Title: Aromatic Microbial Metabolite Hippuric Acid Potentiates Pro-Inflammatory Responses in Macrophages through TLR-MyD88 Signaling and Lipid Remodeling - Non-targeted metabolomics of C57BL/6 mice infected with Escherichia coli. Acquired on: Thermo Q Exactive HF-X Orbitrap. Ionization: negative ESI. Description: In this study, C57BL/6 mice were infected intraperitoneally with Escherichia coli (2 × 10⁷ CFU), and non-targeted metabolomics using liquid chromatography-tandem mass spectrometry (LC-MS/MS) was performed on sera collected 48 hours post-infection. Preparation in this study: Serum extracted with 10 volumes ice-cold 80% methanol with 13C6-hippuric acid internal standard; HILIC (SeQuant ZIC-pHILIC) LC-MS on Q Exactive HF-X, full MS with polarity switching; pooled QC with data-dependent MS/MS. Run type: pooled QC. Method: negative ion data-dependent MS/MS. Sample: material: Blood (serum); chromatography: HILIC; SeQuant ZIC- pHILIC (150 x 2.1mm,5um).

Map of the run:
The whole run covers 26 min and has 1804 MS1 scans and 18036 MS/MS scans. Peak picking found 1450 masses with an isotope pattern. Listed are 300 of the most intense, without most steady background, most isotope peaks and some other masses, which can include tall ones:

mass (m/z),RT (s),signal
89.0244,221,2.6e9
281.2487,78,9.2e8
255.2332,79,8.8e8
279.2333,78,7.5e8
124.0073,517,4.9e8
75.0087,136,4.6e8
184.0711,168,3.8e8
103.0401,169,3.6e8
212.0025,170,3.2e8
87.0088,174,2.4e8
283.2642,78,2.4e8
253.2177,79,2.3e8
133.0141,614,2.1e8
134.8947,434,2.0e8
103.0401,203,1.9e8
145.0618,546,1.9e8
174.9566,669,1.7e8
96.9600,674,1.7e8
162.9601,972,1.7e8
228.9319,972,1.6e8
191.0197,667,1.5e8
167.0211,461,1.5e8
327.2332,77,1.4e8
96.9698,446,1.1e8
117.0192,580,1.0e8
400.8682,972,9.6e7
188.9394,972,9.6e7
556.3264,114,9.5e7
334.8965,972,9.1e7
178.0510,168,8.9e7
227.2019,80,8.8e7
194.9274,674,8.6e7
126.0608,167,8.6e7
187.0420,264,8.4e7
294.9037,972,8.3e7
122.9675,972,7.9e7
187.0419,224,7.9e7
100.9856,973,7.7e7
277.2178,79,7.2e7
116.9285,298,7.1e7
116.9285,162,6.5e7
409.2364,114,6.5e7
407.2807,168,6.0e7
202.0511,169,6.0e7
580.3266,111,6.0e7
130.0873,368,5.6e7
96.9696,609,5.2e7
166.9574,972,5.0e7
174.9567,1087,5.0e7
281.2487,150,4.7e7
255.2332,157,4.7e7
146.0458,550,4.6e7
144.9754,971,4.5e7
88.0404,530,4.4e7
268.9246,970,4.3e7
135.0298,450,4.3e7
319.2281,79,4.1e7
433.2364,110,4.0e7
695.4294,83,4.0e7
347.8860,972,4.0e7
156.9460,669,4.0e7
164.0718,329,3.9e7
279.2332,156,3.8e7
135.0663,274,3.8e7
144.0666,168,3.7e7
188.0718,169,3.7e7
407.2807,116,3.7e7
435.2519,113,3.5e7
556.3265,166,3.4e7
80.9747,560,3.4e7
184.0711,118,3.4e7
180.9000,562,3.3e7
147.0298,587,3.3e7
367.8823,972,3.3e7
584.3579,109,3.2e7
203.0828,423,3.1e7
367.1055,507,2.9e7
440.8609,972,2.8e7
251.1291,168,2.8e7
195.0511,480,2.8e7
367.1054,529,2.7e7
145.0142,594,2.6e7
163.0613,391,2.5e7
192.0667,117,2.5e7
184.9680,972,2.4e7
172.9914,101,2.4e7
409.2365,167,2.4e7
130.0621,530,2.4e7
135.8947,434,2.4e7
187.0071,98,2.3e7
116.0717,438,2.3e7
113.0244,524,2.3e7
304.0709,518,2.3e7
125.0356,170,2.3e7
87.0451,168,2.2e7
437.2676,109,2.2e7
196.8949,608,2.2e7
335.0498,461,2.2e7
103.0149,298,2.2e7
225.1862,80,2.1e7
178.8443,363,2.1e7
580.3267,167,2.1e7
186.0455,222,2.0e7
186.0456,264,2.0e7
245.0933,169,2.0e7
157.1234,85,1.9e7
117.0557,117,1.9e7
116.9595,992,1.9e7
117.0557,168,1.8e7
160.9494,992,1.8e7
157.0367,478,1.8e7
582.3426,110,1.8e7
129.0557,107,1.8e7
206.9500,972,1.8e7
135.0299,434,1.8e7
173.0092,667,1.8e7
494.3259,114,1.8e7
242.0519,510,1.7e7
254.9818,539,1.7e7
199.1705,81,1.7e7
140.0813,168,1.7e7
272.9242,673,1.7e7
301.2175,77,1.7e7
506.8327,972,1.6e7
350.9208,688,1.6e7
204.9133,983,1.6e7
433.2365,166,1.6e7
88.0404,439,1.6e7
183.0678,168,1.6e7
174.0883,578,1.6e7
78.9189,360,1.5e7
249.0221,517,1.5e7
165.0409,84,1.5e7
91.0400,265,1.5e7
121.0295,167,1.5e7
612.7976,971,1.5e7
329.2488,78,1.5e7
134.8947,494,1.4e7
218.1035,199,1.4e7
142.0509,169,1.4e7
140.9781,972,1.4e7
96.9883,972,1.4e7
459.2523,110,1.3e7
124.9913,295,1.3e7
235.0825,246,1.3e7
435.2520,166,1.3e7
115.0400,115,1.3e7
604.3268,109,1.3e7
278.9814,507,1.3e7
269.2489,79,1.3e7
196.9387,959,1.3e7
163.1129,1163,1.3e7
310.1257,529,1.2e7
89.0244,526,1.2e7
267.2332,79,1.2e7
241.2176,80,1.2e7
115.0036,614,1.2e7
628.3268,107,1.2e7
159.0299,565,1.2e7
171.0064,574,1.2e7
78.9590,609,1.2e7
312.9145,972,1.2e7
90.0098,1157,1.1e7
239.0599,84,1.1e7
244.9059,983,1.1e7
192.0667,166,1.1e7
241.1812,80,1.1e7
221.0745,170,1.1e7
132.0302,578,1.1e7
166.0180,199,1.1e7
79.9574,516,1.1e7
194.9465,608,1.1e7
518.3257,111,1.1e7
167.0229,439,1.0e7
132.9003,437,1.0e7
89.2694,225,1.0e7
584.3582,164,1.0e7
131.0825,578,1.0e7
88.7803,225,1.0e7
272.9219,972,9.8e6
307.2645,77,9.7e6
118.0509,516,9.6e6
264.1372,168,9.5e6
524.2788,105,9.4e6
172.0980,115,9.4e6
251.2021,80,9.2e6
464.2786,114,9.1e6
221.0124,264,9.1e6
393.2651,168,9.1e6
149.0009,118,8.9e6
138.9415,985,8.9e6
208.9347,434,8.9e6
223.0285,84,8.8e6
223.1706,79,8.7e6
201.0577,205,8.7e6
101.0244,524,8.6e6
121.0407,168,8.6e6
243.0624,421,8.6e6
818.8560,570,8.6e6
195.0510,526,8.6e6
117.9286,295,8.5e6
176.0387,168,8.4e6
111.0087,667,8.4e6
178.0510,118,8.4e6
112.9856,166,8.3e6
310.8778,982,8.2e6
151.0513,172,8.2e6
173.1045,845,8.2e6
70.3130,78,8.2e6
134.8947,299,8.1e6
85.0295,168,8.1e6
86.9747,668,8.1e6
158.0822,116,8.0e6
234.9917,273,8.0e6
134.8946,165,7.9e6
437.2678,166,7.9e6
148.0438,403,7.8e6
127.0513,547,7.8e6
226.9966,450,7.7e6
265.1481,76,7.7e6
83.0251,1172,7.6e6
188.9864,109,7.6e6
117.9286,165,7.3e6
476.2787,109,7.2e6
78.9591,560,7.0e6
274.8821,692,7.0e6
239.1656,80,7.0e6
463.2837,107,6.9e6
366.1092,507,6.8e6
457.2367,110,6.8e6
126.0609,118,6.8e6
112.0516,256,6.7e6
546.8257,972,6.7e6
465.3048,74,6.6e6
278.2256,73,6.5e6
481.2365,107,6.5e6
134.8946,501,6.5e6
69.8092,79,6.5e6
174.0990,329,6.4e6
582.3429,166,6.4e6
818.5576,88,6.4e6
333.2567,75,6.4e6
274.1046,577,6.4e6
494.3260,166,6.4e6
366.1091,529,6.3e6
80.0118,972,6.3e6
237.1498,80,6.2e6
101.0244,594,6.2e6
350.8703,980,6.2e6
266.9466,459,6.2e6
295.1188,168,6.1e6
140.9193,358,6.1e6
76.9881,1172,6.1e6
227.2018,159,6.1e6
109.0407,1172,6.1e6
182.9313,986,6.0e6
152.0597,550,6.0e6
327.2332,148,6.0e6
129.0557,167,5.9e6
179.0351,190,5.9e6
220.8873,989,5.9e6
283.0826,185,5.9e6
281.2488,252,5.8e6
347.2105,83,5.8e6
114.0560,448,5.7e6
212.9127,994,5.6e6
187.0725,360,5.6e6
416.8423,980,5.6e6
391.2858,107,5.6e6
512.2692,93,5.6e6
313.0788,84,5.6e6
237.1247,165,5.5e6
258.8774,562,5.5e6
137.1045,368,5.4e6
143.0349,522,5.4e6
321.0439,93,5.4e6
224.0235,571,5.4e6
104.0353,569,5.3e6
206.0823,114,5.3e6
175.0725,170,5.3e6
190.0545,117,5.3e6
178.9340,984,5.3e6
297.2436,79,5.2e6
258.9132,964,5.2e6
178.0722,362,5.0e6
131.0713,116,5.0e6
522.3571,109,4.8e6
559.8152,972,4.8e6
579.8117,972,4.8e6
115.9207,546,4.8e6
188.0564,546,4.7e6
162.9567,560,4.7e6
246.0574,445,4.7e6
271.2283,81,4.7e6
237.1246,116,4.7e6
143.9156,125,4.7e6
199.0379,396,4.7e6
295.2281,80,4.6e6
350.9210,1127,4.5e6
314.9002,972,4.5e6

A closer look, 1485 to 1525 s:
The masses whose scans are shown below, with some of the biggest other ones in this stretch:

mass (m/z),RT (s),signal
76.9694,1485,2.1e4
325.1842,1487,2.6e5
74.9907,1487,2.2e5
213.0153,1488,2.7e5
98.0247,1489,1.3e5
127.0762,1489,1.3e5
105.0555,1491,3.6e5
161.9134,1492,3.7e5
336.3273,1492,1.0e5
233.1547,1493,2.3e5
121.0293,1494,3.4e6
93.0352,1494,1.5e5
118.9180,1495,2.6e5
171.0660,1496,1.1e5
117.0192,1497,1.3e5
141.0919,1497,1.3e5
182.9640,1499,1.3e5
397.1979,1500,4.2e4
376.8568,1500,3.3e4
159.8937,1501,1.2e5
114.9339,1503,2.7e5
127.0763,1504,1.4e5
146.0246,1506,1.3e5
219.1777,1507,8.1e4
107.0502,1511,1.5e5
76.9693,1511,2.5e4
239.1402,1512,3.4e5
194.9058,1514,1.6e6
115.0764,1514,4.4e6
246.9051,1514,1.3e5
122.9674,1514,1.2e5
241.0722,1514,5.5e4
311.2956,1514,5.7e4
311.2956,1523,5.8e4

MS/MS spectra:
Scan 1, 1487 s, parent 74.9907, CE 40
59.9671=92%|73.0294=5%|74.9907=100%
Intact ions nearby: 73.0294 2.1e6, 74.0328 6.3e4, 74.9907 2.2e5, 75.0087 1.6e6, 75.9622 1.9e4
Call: Likely formula C2H4OS ([M-H]-, ion C2H3OS-). Estimated probability 0.88. The spectrum may be mixed.
Possible structures for C2H4OS [M-H]- (probability): Thioacetic acid, CC(=O)S: 0.49 | other: 0.51

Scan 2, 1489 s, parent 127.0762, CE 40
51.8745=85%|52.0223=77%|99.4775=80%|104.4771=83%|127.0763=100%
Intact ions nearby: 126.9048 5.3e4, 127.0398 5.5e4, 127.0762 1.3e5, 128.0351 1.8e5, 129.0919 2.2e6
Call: Best ion formula, uncertain: C7H11O2-. Possibly formed in the source. The spectrum may be mixed.

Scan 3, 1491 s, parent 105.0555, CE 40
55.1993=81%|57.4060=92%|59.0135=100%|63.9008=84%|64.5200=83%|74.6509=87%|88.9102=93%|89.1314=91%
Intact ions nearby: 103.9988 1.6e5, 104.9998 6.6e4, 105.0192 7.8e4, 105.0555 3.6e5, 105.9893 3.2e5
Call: Best ion formula, uncertain: C4H9O3-. Some main peaks are unassigned, so the spectrum may be mixed.

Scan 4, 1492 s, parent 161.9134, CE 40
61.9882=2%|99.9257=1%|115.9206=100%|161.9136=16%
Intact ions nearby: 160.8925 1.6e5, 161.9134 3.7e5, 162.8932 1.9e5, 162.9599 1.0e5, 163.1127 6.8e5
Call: Reads as inorganic or metal-containing ion. Estimated probability 0.80.

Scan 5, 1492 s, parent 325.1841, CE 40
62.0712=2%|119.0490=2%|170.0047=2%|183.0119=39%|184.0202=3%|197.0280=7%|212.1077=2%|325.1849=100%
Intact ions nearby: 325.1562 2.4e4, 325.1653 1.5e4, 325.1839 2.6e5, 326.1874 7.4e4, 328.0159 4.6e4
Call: [M-H]- of C18H30O3S; a weak lead is 4-dodecan-6-ylbenzenesulfonic acid, CCCCCCC(CCCCC)c1ccc(S(=O)(=O)O)cc1 or something close to it. Estimated probability 0.52. Class: Benzene and substituted derivatives.
Peak formulas, by exact mass: 183.0119 C8H7O3S- | 197.0280 C9H9O3S- | 325.1849 C18H29O3S- precursor

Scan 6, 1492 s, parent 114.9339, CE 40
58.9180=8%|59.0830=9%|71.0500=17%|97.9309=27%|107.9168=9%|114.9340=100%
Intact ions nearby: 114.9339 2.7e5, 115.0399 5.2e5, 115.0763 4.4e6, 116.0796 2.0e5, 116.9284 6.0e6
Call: Reads as inorganic or metal-containing ion. Estimated probability 0.65. The spectrum may be mixed.

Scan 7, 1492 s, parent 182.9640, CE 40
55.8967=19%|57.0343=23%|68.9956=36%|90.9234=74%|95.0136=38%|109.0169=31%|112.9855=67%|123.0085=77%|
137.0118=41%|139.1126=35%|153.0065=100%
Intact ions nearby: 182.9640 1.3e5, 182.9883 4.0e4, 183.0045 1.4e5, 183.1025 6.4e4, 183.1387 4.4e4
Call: No confident match or formula. The spectrum may be mixed.

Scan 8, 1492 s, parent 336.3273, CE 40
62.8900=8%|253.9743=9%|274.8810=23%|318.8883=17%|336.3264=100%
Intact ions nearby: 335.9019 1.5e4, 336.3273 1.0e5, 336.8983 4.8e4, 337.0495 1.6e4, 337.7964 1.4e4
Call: Best ion formula, uncertain: C22H42NO-.

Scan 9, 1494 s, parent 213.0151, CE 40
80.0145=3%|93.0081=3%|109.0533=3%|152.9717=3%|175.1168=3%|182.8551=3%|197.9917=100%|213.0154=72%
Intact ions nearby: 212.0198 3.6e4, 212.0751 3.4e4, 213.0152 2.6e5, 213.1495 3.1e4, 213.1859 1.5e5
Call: Likely formula C7H6N2O6 ([M-H]-, ion C7H5N2O6-). Estimated probability 0.86. Class: Phenols.

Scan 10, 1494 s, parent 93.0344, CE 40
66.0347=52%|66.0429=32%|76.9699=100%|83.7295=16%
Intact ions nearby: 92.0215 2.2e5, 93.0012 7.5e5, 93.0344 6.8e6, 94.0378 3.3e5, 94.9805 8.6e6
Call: Best ion formula, uncertain: C6H5O-. Some main peaks are unassigned, so the spectrum may be mixed.

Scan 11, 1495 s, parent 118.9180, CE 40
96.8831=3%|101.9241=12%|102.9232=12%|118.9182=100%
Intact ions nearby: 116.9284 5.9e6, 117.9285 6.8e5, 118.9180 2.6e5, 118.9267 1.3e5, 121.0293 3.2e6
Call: Reads as inorganic or metal-containing ion. A better scan would help confirm this. Estimated probability 0.78.

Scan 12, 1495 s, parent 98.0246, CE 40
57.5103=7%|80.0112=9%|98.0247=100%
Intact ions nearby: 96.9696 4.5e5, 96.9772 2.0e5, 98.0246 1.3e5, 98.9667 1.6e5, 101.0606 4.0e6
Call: Ion formula C4H4NO2-; adduct and structure open. Possibly formed in the source.

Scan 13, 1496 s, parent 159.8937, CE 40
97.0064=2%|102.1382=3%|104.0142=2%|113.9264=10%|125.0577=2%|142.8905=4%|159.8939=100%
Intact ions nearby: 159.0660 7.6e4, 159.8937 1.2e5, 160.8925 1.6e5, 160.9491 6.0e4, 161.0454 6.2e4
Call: Reads as inorganic or metal-containing ion. A better scan would help confirm this. Estimated probability 0.78.

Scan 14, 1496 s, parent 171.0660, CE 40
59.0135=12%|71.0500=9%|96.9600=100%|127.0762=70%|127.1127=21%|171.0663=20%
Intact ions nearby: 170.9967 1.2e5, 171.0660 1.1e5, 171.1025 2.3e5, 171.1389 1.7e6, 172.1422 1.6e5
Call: Ion formula C8H11O4-; adduct and structure open. The spectrum may be mixed.

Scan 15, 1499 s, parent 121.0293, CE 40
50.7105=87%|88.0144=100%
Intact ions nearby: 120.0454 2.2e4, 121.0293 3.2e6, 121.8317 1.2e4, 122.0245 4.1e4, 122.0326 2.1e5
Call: Best ion formula, uncertain: C7H5O2-. Possibly formed in the source. Some main peaks are unassigned, so the spectrum may be mixed.

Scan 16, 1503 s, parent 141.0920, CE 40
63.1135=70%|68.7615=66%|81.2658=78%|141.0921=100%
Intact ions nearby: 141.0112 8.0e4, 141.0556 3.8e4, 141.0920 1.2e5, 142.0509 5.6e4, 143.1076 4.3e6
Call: Ion formula C8H13O2-; adduct and structure open. Possibly formed in the source. The spectrum may be mixed.

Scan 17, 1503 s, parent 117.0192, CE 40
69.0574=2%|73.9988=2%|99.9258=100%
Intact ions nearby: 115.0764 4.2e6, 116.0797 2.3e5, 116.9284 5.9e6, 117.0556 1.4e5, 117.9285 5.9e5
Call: Best ion formula, uncertain: C4H5O4-. The spectrum may be mixed.

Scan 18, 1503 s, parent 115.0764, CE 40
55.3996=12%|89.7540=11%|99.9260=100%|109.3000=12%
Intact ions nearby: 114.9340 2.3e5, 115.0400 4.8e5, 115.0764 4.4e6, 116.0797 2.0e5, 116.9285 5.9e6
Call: Best ion formula, uncertain: C6H11O2-. A better scan would help confirm this. Some main peaks are unassigned, so the spectrum may be mixed.

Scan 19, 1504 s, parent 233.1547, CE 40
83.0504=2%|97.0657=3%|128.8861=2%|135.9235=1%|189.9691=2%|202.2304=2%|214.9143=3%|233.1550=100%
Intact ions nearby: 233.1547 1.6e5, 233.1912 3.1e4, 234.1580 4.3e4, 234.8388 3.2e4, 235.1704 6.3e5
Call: Best ion formula, uncertain: C15H21O2-.

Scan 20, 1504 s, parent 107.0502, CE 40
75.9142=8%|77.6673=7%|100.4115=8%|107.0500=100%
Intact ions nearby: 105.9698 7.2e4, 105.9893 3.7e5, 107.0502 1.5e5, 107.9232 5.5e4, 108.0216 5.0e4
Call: Ion formula C7H7O-; adduct and structure open. Possibly formed in the source.

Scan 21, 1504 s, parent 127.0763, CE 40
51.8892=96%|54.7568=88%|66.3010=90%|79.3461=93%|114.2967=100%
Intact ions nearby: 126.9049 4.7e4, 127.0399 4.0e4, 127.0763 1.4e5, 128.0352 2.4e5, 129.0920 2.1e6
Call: Ion formula C7H11O2-; adduct and structure open. Possibly formed in the source. The spectrum may be mixed.

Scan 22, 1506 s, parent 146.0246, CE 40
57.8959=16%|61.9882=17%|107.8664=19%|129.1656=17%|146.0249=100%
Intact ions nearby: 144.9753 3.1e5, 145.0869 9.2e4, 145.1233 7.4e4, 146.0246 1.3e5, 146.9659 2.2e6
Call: Best ion formula, uncertain: C8H4NO2-.

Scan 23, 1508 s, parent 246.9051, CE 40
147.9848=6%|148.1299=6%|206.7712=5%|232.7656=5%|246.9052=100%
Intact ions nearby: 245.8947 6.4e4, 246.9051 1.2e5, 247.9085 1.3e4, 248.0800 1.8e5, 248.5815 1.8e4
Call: Reads as inorganic or metal-containing ion. Estimated probability 0.65.

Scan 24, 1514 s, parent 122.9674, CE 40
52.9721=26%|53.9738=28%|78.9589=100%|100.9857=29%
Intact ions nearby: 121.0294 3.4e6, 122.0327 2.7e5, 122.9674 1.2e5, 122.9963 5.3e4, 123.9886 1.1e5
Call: Reads as inorganic or metal-containing ion. Estimated probability 0.65. The spectrum may be mixed.

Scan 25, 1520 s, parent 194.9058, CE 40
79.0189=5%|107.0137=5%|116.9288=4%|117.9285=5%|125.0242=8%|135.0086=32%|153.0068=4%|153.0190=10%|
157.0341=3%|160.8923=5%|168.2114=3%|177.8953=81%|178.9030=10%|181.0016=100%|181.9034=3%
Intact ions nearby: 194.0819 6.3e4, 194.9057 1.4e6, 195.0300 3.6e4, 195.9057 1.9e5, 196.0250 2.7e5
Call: Unknown.

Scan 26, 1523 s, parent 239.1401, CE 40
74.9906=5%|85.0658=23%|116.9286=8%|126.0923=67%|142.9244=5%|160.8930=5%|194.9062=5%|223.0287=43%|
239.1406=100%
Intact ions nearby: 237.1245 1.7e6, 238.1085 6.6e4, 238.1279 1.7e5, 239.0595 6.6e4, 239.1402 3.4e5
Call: Best ion formula, uncertain: C12H19N2O3-. Estimated probability 0.62.
Peak formulas, by exact mass: 85.0658 C5H9O- | 126.0923 C7H12NO- | 239.1406 C12H19N2O3- precursor

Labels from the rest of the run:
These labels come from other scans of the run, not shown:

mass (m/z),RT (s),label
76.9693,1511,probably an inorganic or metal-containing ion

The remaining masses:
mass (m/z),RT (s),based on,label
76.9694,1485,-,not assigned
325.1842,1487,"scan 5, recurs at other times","tentatively 4-dodecan-6-ylbenzenesulfonic acid or an isomer, C18H30O3S [M-H]-, usually a lab contaminant (perhaps background, or a peak's tail)"
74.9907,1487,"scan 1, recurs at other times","probably C2H4OS [M-H]- (the spectrum may be mixed) (perhaps background, or a peak's tail)"
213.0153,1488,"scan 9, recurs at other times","probably C7H6N2O6 [M-H]- (perhaps background, or a peak's tail)"
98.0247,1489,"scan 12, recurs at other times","probably C4H4NO2- (perhaps background, or a peak's tail)"
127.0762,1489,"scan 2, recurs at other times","tentatively C7H11O2- (the spectrum may be mixed) (perhaps background, or a peak's tail)"
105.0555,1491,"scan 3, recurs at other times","tentatively C4H9O3- (the spectrum may be mixed) (perhaps background, or a peak's tail)"
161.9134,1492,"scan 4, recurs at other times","probably an inorganic or metal-containing ion (perhaps background, or a peak's tail)"
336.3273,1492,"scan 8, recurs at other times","tentatively C22H42NO- (perhaps background, or a peak's tail)"
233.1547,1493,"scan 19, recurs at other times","tentatively C15H21O2- (perhaps background, or a peak's tail)"
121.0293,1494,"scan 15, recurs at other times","tentatively C7H5O2- (the spectrum may be mixed) (perhaps background, or a peak's tail)"
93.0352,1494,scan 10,tentatively C6H5O- (the spectrum may be mixed)
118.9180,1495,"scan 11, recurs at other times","probably an inorganic or metal-containing ion (perhaps background, or a peak's tail)"
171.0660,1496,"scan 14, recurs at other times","probably C8H11O4- (the spectrum may be mixed) (perhaps background, or a peak's tail)"
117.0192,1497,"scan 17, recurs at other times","tentatively C4H5O4- (the spectrum may be mixed) (perhaps background, or a peak's tail)"
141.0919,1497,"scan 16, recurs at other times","probably C8H13O2- (the spectrum may be mixed) (perhaps background, or a peak's tail)"
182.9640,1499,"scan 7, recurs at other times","not assigned (perhaps background, or a peak's tail)"
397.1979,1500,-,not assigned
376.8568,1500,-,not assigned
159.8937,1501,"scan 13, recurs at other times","probably an inorganic or metal-containing ion (perhaps background, or a peak's tail)"
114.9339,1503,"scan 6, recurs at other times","probably an inorganic or metal-containing ion (perhaps background, or a peak's tail)"
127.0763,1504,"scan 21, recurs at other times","probably C7H11O2- (the spectrum may be mixed) (perhaps background, or a peak's tail)"
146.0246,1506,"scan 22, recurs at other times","tentatively C8H4NO2- (perhaps background, or a peak's tail)"
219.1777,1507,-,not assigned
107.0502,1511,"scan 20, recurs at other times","probably C7H7O- (perhaps background, or a peak's tail)"
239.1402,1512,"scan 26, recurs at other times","tentatively C12H19N2O3- (perhaps background, or a peak's tail)"
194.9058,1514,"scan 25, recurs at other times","not assigned (perhaps background, or a peak's tail)"
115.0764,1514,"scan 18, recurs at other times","tentatively C6H11O2- (the spectrum may be mixed) (perhaps background, or a peak's tail)"
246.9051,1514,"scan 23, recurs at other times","probably an inorganic or metal-containing ion (perhaps background, or a peak's tail)"
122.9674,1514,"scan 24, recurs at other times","probably an inorganic or metal-containing ion (perhaps background, or a peak's tail)"
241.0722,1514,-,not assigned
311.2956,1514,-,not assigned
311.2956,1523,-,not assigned